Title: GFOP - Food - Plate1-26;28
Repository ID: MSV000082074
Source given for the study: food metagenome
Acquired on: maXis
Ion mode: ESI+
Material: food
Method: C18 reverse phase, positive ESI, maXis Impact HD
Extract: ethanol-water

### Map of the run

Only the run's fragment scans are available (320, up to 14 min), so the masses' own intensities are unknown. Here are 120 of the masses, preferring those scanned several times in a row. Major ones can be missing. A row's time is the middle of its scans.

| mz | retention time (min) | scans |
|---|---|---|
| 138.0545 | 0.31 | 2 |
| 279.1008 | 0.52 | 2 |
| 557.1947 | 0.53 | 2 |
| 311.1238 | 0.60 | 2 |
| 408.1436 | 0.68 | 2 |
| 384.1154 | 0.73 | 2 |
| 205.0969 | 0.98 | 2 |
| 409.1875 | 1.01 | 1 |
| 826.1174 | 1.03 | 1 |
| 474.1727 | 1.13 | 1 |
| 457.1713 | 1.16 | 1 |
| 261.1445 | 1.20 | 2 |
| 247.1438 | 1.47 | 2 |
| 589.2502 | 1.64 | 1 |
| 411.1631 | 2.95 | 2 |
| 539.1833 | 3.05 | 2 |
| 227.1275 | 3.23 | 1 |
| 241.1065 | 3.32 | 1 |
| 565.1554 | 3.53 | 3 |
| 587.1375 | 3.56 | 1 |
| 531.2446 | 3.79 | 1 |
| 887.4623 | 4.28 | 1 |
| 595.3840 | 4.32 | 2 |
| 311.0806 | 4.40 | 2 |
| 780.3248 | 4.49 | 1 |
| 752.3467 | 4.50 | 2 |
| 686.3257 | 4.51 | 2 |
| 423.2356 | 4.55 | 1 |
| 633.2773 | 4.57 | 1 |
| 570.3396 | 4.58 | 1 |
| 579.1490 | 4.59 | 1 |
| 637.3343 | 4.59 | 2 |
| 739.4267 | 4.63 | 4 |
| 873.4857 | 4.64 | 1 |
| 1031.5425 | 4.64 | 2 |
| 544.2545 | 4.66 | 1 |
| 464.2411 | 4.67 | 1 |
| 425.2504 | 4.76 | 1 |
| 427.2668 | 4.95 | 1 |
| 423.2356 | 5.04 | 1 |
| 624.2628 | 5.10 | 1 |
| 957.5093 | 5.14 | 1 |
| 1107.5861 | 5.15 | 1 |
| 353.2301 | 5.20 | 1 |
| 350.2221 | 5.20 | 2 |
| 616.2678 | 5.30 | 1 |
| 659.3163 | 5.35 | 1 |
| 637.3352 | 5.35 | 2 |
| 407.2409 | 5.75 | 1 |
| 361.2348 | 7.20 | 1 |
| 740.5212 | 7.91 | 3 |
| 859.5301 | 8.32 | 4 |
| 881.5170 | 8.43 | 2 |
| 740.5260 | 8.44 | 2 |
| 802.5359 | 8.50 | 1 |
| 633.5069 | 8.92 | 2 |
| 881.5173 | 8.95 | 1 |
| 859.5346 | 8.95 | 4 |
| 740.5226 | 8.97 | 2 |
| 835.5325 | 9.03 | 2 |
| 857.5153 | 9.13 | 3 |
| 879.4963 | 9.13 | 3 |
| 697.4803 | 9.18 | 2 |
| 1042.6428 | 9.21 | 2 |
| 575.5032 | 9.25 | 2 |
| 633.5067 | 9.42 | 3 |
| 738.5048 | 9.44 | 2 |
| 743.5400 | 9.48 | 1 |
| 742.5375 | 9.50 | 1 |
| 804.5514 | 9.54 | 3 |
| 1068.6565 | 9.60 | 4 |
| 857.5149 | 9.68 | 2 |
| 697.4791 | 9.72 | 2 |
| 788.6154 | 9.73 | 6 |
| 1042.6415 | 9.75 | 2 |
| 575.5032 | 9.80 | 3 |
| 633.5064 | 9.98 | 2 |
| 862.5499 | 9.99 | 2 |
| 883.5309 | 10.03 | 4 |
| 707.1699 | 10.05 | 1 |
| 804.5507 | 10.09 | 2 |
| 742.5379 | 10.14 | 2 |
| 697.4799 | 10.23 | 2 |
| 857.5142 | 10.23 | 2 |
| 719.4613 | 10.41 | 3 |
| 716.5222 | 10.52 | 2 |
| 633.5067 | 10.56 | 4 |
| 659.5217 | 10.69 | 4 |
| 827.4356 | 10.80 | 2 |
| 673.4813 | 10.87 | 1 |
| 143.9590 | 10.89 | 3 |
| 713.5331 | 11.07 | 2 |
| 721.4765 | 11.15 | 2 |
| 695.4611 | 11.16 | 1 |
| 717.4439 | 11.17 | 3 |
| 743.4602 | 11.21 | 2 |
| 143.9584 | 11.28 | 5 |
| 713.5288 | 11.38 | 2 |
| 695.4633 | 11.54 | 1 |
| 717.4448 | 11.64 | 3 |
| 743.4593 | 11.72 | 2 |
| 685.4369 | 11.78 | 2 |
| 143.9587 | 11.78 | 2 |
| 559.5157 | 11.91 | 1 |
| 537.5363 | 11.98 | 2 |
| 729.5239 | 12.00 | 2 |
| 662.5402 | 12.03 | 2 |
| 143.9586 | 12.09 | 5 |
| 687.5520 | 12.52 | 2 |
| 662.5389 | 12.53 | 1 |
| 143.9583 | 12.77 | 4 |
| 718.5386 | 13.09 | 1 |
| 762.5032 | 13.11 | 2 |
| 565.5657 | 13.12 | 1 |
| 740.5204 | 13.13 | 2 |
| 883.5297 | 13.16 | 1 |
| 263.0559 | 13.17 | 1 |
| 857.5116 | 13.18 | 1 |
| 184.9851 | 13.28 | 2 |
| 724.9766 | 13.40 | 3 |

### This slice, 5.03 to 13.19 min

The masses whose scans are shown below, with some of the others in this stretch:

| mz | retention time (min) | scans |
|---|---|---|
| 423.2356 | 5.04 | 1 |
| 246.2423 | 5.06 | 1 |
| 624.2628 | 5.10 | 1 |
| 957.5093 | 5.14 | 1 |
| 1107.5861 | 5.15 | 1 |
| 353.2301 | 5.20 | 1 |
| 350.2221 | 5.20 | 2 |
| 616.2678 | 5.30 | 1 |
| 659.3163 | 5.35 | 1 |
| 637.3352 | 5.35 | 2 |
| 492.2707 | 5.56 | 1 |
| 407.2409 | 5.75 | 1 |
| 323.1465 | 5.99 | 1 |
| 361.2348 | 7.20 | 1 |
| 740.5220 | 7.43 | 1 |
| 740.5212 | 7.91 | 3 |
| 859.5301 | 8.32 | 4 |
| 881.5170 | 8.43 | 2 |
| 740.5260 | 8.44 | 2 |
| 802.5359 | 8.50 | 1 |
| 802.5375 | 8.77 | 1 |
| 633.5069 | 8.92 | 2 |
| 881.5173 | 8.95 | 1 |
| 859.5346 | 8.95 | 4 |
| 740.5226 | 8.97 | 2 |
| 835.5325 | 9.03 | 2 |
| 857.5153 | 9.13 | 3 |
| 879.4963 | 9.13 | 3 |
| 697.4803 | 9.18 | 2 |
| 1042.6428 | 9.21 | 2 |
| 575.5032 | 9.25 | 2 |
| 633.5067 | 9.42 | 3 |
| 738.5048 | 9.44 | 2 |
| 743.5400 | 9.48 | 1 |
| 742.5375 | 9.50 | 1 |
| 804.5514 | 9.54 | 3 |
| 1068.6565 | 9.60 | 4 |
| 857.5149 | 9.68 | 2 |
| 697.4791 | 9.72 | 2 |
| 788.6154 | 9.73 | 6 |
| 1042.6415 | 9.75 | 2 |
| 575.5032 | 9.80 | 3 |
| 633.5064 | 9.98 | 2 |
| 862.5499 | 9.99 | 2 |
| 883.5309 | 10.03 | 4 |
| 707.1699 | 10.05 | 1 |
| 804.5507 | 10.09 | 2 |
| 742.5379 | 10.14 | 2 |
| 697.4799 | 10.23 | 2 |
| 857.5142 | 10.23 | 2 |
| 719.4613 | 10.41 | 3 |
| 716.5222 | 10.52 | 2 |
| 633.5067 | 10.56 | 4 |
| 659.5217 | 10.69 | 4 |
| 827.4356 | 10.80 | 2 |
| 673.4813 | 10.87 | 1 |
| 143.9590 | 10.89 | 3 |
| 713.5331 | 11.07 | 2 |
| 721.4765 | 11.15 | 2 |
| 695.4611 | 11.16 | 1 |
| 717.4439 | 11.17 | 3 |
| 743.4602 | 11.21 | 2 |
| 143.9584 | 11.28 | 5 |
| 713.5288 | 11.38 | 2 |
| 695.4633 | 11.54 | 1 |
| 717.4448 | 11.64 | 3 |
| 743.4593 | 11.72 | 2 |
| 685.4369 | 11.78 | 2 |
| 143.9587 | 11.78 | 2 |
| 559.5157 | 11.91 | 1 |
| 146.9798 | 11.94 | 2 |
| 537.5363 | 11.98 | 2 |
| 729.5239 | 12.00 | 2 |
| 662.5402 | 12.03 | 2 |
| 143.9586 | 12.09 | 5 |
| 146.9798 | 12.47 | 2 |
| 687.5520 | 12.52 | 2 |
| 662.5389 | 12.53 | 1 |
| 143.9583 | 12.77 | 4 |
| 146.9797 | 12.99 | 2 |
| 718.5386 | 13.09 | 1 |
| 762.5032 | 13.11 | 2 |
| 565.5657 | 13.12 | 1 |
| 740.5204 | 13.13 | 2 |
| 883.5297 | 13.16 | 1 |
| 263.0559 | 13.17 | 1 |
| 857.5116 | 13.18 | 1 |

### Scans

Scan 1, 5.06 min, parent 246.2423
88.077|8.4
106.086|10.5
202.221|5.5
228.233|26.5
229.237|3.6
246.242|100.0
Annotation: Composition C14H32NO2+; not identified further. Likely class: Fatty Acyls.
Peak formulas, by exact mass:
  246.242 = precursor
  228.233 = C14H30NO+ (H2O lost)

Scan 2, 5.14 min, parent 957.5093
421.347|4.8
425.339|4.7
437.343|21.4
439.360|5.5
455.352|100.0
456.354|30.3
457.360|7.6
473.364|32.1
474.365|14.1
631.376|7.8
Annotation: C48H77O19+; most likely C48H76O19 as [M+H]+. No structure assigned. A better scan would help confirm this.
Peak formulas, by exact mass:
  473.364 = C30H49O4+
  455.352 = C30H47O3+
  425.339 = C29H45O2+
  421.347 = C30H45O+

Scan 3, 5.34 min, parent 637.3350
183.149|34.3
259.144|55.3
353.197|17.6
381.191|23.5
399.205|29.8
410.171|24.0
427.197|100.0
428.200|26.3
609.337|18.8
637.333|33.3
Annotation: C33H45N6O7+; most likely C33H44N6O7 as [M+H]+. No structure assigned.
Chance of each structure for C33H44N6O7 [M+H]+:
  CC(C)CC1NC(=O)C2CCCN2C(=O)C(NC(=O)C2CCC(=O)N2)C(C(C)C)c2ccc3c(c[nH]c3c2)CC(C(=O)O)NC1=O (in silico), p=0.07
  CCC(C)C1NC(=O)C2CCCN2C(=O)C(NC(=O)C2CCC(=O)N2)C(C(C)C)c2ccc3c(c[nH]c3c2)CC(C(=O)O)NC1=O (in silico), p=0.07
  other, p=0.86
Peak formulas, by exact mass:
  637.333 = precursor
  609.337 = C32H45N6O6+ (CO lost)
  427.197 = C22H27N4O5+
  410.171 = C22H24N3O5+
  259.144 = C15H19N2O2+
  183.149 = C10H19N2O+

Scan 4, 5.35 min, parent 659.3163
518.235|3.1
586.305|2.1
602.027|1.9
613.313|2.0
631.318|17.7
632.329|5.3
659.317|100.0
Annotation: Elutes with scan 3, and the two masses fit one molecule, C33H44N6O7, as [M+H]+ there and [M+Na]+ here. The ion is then C33H44N6NaO7+.
Peak formulas, by exact mass:
  659.317 = precursor
  631.318 = C32H44N6NaO6+ (CO lost)
  613.313 = C32H42N6NaO5+ (CH2O2 lost)
  518.235 = C26H33N5NaO5+

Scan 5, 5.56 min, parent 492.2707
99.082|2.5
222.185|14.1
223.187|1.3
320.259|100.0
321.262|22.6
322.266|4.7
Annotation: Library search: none. Formula candidates: C25H38N3O7+, score 0.25.

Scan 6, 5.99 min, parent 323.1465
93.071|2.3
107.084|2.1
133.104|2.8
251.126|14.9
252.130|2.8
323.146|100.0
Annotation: Best ion formula, uncertain: C15H24NaO6+.
Chance of each structure for C15H24O6 [M+Na]+:
  2-[2-(2-prop-2-enoyloxypropoxy)propoxy]propyl prop-2-enoate, C=CC(=O)OCC(C)OCC(C)OCC(C)OC(=O)C=C, p=0.07
  C=CC(=O)OC(C)COCC(C)OCC(C)OC(=O)C=C, p=0.03
  other, p=0.90
Peak formulas, by exact mass:
  323.146 = precursor
  251.126 = C12H20NaO4+ (C3H4O2 lost)
  107.084 = C8H11+

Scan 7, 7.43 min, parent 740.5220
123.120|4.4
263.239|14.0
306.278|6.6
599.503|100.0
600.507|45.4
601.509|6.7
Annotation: phosphatidylethanolamine; PE 36:4; C41H74NO8P; [M+H]+.
Peak formulas, by exact mass:
  599.503 = C39H67O4+
  306.278 = C20H36NO+

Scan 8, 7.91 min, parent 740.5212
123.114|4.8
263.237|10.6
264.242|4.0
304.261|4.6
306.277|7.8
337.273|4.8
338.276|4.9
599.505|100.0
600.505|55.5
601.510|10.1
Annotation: [M+H]+ of PE 36:4, C41H74NO8P (rule-based lipid annotation).
Peak formulas, by exact mass:
  599.505 = C39H67O4+
  337.273 = C21H37O3+
  263.237 = C18H31O+

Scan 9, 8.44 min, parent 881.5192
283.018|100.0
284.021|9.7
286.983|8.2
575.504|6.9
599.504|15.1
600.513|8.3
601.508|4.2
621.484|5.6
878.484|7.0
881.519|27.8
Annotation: C45H79NaO13P+; most likely C45H79O13P as [M+Na]+. No structure assigned. Likely class: Glycerophospholipids.
Peak formulas, by exact mass:
  881.519 = precursor
  599.504 = C39H67O4+
  575.504 = C37H67O4+
  283.018 = C6H13NaO9P+

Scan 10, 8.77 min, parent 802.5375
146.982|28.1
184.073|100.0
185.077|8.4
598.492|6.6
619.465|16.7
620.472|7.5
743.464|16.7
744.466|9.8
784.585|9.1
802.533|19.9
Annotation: Composition C44H78NNaO8P+; not identified further. Likely class: Glycerophospholipids.
Peak formulas, by exact mass:
  802.533 = precursor
  743.464 = C41H69NaO8P+ (C3H9N lost)
  598.492 = C33H70NNaO4P+
  146.982 = C2H5NaO4P+

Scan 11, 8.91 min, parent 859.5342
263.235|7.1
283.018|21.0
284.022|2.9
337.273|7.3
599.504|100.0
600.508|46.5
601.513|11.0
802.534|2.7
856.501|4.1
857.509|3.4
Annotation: A weak lead: PI 36:4, C45H79O13P, [M+H]+.
Peak formulas, by exact mass:
  599.504 = C39H67O4+
  337.273 = C21H37O3+

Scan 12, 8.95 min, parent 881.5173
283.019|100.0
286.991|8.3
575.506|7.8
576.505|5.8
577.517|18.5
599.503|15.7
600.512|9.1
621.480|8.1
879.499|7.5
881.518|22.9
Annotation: Elutes with scan 11, and the two masses fit one molecule, C45H79O13P, as [M+H]+ there and [M+Na]+ here. So this ion is probably C45H79NaO13P+.
Peak formulas, by exact mass:
  881.518 = precursor
  599.503 = C39H67O4+
  286.991 = C8H9NaO8P+
  283.019 = C6H13NaO9P+

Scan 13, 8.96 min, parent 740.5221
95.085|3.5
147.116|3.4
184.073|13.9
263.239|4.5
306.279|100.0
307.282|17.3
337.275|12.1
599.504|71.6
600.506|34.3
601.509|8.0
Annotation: Composition C41H75NO8P+; not identified further. Likely class: Glycerophospholipids.
Peak formulas, by exact mass:
  599.504 = C39H67O4+
  337.275 = C21H37O3+
  306.279 = C20H36NO+
  184.073 = C5H15NO4P+

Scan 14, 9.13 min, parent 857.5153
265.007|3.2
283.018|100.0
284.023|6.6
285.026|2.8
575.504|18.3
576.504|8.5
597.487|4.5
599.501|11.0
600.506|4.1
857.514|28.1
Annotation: C43H79NaO13P+; most likely C43H79O13P as [M+Na]+. No structure assigned. Likely class: Glycerophospholipids.
Peak formulas, by exact mass:
  857.514 = precursor
  575.504 = C37H67O4+
  283.018 = C6H13NaO9P+

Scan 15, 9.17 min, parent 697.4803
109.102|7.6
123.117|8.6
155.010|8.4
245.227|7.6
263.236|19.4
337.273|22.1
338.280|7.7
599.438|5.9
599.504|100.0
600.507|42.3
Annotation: C39H70O8P+; most likely C39H69O8P as [M+H]+. No structure assigned. Likely class: Glycerophospholipids.
Peak formulas, by exact mass:
  599.504 = C39H67O4+ (H3PO4 lost)
  337.273 = C21H37O3+
  263.236 = C18H31O+
  245.227 = C18H29+
  155.010 = C3H8O5P+
  123.117 = C9H15+

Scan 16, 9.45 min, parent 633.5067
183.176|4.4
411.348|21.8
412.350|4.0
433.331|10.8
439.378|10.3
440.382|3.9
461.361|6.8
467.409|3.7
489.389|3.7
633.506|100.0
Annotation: C37H70NaO6+; most likely C37H70O6 as [M+Na]+. No structure assigned. Likely class: Glycerolipids.
Peak formulas, by exact mass:
  633.506 = precursor
  489.389 = C29H54NaO4+
  467.409 = C29H55O4+
  461.361 = C27H50NaO4+
  439.378 = C27H51O4+
  411.348 = C25H47O4+

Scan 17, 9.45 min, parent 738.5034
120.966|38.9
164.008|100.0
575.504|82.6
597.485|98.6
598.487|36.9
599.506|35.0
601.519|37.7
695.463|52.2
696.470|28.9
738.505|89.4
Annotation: Composition C39H74NNaO8P+; not identified further. Likely class: Glycerophospholipids.
Peak formulas, by exact mass:
  738.505 = precursor
  695.463 = C37H69NaO8P+ (C2H5N lost)
  575.504 = C37H67O4+
  164.008 = C2H8NNaO4P+

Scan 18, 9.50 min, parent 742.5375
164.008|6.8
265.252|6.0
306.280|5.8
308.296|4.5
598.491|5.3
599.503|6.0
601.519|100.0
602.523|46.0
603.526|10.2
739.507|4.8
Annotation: Fragments are those of a phosphatidylethanolamine. Mass fits PE 36:3, C41H76NO8P, as [M+H]+.
Peak formulas, by exact mass:
  601.519 = C39H69O4+
  599.503 = C39H67O4+
  308.296 = C20H38NO+
  306.280 = C20H36NO+
  265.252 = C18H33O+

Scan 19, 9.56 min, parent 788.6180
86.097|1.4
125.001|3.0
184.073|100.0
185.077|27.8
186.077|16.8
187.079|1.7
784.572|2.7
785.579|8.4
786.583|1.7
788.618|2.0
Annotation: Fragments are those of a phosphatidylcholine. Mass fits PC 36:1, C44H86NO8P, as [M+H]+. Sum composition; the individual chains are not resolved.
Peak formulas, by exact mass:
  788.618 = precursor
  184.073 = C5H15NO4P+

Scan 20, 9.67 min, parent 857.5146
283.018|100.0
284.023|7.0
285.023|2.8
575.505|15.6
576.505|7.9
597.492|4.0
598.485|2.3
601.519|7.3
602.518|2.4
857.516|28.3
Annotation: C43H79NaO13P+; most likely C43H79O13P as [M+Na]+. No structure assigned. Likely class: Glycerophospholipids.
Peak formulas, by exact mass:
  857.516 = precursor
  575.505 = C37H67O4+
  283.018 = C6H13NaO9P+

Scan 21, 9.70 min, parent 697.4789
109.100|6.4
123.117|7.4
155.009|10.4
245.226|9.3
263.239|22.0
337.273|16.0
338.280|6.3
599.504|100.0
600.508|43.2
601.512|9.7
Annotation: C39H70O8P+; most likely C39H69O8P as [M+H]+. No structure assigned. Likely class: Glycerophospholipids.
Peak formulas, by exact mass:
  599.504 = C39H67O4+ (H3PO4 lost)
  337.273 = C21H37O3+
  245.226 = C18H29+
  123.117 = C9H15+

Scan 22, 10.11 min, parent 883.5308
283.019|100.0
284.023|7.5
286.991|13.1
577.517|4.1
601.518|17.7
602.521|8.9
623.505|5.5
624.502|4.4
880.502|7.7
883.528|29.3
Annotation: C45H81NaO13P+; most likely C45H81O13P as [M+Na]+. No structure assigned. Likely class: Glycerophospholipids.
Peak formulas, by exact mass:
  883.528 = precursor
  623.505 = C41H67O4+
  286.991 = C8H9NaO8P+
  283.019 = C6H13NaO9P+

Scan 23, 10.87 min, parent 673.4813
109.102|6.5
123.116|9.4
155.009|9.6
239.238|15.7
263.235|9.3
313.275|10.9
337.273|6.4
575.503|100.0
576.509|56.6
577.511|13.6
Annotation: C37H70O8P+; most likely C37H69O8P as [M+H]+. No structure assigned. Likely class: Glycerophospholipids.
Peak formulas, by exact mass:
  576.509 = C37H68O4+•
  575.503 = C37H67O4+ (H3PO4 lost)
  337.273 = C21H37O3+
  313.275 = C19H37O3+
  239.238 = C16H31O+
  123.116 = C9H15+
  109.102 = C8H13+

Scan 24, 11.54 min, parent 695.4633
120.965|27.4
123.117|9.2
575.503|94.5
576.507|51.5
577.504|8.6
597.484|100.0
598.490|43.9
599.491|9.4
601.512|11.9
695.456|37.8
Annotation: C37H69NaO8P+; most likely C37H69O8P as [M+Na]+. No structure assigned. Likely class: Glycerophospholipids.
Peak formulas, by exact mass:
  695.456 = precursor
  597.484 = C37H66NaO4+ (H3PO4 lost)
  123.117 = C9H15+

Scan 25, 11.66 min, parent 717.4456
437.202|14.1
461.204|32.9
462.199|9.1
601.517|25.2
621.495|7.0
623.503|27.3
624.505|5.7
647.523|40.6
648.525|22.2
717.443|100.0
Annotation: Composition C39H67NaO8P+; not identified further. A better scan would help confirm this.

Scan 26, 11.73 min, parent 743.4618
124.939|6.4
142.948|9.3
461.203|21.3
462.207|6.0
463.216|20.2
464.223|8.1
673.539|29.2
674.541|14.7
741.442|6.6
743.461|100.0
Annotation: Composition C41H69NaO8P+; not identified further. A better scan would help confirm this.

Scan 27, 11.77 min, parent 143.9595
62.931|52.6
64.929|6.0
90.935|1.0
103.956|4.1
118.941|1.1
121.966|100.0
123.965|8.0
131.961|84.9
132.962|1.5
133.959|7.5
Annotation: Likely inorganic or metal-containing ion.

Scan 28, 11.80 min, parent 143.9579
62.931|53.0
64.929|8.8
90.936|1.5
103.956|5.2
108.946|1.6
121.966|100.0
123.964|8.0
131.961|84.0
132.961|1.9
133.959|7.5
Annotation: Likely inorganic or metal-containing ion.

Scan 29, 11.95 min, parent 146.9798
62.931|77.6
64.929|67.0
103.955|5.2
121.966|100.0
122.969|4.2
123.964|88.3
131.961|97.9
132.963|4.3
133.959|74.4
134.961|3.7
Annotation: Likely inorganic or metal-containing ion.

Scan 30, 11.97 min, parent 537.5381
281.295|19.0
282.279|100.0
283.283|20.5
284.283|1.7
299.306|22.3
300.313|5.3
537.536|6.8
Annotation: Likely N-[2-(hexadecanoylamino)ethyl]hexadecanamide, CCCCCCCCCCCCCCCC(=O)NCCNC(=O)CCCCCCCCCCCCCCC or a close isomer (C34H68N2O2, [M+H]+). Likely class: Fatty Acyls.
Peak formulas, by exact mass:
  537.536 = precursor
  299.306 = C18H39N2O+
  282.279 = C18H36NO+
  281.295 = C18H37N2+

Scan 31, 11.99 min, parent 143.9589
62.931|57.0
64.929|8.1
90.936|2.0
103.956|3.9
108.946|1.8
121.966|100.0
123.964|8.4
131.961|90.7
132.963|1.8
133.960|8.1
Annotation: Likely inorganic or metal-containing ion.

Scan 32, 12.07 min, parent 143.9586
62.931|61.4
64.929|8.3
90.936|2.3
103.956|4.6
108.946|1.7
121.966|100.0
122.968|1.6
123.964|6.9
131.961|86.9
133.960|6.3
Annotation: Likely inorganic or metal-containing ion.

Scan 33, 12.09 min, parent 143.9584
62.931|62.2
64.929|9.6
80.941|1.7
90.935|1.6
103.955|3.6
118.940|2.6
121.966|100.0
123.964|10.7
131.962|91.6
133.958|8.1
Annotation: Likely inorganic or metal-containing ion.

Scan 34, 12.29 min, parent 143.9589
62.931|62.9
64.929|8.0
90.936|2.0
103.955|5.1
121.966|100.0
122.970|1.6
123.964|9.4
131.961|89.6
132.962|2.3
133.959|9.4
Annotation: Likely inorganic or metal-containing ion.

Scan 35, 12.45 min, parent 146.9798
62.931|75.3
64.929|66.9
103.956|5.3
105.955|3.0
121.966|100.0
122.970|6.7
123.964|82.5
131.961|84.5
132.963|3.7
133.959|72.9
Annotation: Likely inorganic or metal-containing ion.

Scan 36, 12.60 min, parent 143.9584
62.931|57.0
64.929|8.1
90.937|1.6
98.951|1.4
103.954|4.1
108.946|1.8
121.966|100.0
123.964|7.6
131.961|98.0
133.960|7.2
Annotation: Likely inorganic or metal-containing ion.

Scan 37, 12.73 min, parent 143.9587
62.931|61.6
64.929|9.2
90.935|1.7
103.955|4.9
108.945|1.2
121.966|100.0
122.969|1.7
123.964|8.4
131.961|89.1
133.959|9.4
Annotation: Likely inorganic or metal-containing ion.

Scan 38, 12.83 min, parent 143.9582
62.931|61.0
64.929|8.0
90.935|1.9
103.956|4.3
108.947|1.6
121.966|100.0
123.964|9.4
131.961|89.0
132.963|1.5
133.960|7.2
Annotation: Likely inorganic or metal-containing ion.

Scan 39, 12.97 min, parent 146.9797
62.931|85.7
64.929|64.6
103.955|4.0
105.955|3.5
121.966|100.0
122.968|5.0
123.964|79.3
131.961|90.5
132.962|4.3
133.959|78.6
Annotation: Likely inorganic or metal-containing ion.

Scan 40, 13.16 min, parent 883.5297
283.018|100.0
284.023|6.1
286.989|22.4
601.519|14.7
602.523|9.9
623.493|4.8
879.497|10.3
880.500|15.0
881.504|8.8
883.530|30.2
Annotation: C45H81NaO13P+; most likely C45H81O13P as [M+Na]+. No structure assigned. Likely class: Glycerophospholipids.
Peak formulas, by exact mass:
  883.530 = precursor
  601.519 = C39H69O4+
  283.018 = C6H13NaO9P+

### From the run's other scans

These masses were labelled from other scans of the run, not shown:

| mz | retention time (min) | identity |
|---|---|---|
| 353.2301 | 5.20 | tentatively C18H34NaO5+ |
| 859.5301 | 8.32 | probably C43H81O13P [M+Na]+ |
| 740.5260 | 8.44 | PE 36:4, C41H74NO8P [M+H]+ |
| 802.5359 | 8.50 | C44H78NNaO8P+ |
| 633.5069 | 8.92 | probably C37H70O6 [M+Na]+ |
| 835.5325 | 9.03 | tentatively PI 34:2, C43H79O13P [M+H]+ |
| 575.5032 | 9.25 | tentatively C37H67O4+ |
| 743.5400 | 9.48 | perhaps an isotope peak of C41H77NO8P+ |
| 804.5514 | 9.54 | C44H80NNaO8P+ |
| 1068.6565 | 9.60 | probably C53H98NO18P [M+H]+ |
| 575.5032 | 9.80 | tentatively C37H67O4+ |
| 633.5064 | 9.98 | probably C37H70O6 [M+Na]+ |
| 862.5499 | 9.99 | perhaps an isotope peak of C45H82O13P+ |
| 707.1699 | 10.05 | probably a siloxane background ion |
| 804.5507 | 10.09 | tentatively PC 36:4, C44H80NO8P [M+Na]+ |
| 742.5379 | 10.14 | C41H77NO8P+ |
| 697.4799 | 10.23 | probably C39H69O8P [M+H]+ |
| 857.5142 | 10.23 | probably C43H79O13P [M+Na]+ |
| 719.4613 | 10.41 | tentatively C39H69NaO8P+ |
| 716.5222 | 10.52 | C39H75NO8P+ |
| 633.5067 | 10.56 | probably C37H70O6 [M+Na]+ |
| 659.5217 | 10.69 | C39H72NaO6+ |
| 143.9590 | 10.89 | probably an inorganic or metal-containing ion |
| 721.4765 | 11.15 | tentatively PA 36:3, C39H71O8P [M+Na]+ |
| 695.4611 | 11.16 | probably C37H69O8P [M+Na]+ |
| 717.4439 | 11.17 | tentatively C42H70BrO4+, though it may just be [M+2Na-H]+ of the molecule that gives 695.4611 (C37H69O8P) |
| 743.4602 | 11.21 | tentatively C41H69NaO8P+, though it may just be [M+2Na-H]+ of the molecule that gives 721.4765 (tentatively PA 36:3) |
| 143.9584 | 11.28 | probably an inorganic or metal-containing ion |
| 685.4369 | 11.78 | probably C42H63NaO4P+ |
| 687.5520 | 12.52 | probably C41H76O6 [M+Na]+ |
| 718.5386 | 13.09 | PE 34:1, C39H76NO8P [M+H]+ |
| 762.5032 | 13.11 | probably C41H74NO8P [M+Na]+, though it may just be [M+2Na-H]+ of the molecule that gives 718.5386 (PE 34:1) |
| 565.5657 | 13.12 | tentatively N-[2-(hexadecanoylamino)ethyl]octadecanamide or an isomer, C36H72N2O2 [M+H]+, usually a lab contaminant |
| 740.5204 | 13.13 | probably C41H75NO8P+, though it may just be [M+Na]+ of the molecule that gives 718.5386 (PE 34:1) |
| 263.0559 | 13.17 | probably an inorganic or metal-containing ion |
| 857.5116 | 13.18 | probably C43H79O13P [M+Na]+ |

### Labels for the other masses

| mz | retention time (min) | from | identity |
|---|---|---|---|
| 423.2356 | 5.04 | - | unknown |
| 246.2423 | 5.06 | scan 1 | C14H32NO2+ |
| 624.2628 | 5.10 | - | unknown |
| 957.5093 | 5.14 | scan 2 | probably C48H76O19 [M+H]+ |
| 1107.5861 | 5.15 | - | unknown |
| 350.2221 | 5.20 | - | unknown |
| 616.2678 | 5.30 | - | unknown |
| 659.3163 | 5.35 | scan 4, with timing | probably [M+Na]+ of the molecule that gives 637.3352 (C33H44N6O7) |
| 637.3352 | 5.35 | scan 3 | probably C33H44N6O7 [M+H]+ |
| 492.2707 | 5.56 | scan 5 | unknown |
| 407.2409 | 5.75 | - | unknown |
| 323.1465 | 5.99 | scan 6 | tentatively C15H24NaO6+ |
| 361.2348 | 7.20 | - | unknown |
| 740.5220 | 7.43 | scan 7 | PE 36:4, C41H74NO8P [M+H]+ |
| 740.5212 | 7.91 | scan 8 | PE 36:4, C41H74NO8P [M+H]+ |
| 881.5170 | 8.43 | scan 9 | probably C45H79O13P [M+Na]+ |
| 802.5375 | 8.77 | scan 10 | C44H78NNaO8P+ |
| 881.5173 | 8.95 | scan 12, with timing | probably [M+Na]+ of the molecule that gives 859.5346 (tentatively PI 36:4) |
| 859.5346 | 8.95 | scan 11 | tentatively PI 36:4, C45H79O13P [M+H]+ |
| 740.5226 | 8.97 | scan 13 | C41H75NO8P+ |
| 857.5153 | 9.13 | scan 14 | probably C43H79O13P [M+Na]+ |
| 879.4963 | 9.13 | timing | probably [M+2Na-H]+ of the molecule that gives 857.5153 (C43H79O13P) |
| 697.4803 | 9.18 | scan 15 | probably C39H69O8P [M+H]+ |
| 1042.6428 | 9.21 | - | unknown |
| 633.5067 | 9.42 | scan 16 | probably C37H70O6 [M+Na]+ |
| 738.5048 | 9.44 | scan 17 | C39H74NNaO8P+ |
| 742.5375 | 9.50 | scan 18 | PE 36:3, C41H76NO8P [M+H]+ |
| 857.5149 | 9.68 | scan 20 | probably C43H79O13P [M+Na]+ |
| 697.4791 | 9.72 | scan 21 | probably C39H69O8P [M+H]+ |
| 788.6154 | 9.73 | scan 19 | PC 36:1, C44H86NO8P [M+H]+ |
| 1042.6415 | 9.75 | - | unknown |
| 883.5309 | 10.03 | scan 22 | probably C45H81O13P [M+Na]+ |
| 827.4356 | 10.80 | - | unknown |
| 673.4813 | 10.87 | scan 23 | probably C37H69O8P [M+H]+ |
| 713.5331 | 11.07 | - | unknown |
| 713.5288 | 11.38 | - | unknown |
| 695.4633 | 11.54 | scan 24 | probably C37H69O8P [M+Na]+ |
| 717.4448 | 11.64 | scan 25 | probably C39H67NaO8P+ |
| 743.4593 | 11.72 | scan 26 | probably C41H69NaO8P+ |
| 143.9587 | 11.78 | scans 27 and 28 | probably an inorganic or metal-containing ion |
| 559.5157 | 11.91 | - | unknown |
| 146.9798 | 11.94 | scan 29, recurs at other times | probably an inorganic or metal-containing ion (perhaps background, or a peak's tail) |
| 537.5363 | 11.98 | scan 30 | likely N-[2-(hexadecanoylamino)ethyl]hexadecanamide or an isomer, C34H68N2O2 [M+H]+, usually a lab contaminant |
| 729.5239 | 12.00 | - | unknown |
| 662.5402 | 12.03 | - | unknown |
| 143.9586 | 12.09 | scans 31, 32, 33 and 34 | probably an inorganic or metal-containing ion |
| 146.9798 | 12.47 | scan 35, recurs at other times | probably an inorganic or metal-containing ion (perhaps background, or a peak's tail) |
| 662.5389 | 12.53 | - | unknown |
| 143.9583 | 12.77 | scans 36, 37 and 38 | probably an inorganic or metal-containing ion |
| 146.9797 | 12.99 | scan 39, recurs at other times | probably an inorganic or metal-containing ion (perhaps background, or a peak's tail) |
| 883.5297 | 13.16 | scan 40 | probably C45H81O13P [M+Na]+ |

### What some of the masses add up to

- At 5.35 min, 2 masses probably come from one molecule, C33H44N6O7: 637.3352 [M+H]+ and 659.3163 [M+Na]+.
- At 8.95 min, 2 masses probably come from one molecule, tentatively PI 36:4 (C45H79O13P): 859.5346 [M+H]+ and 881.5173 [M+Na]+.
- At 9.13 min, 2 masses probably come from one molecule, C43H79O13P: 857.5153 [M+Na]+ and 879.4963 [M+2Na-H]+.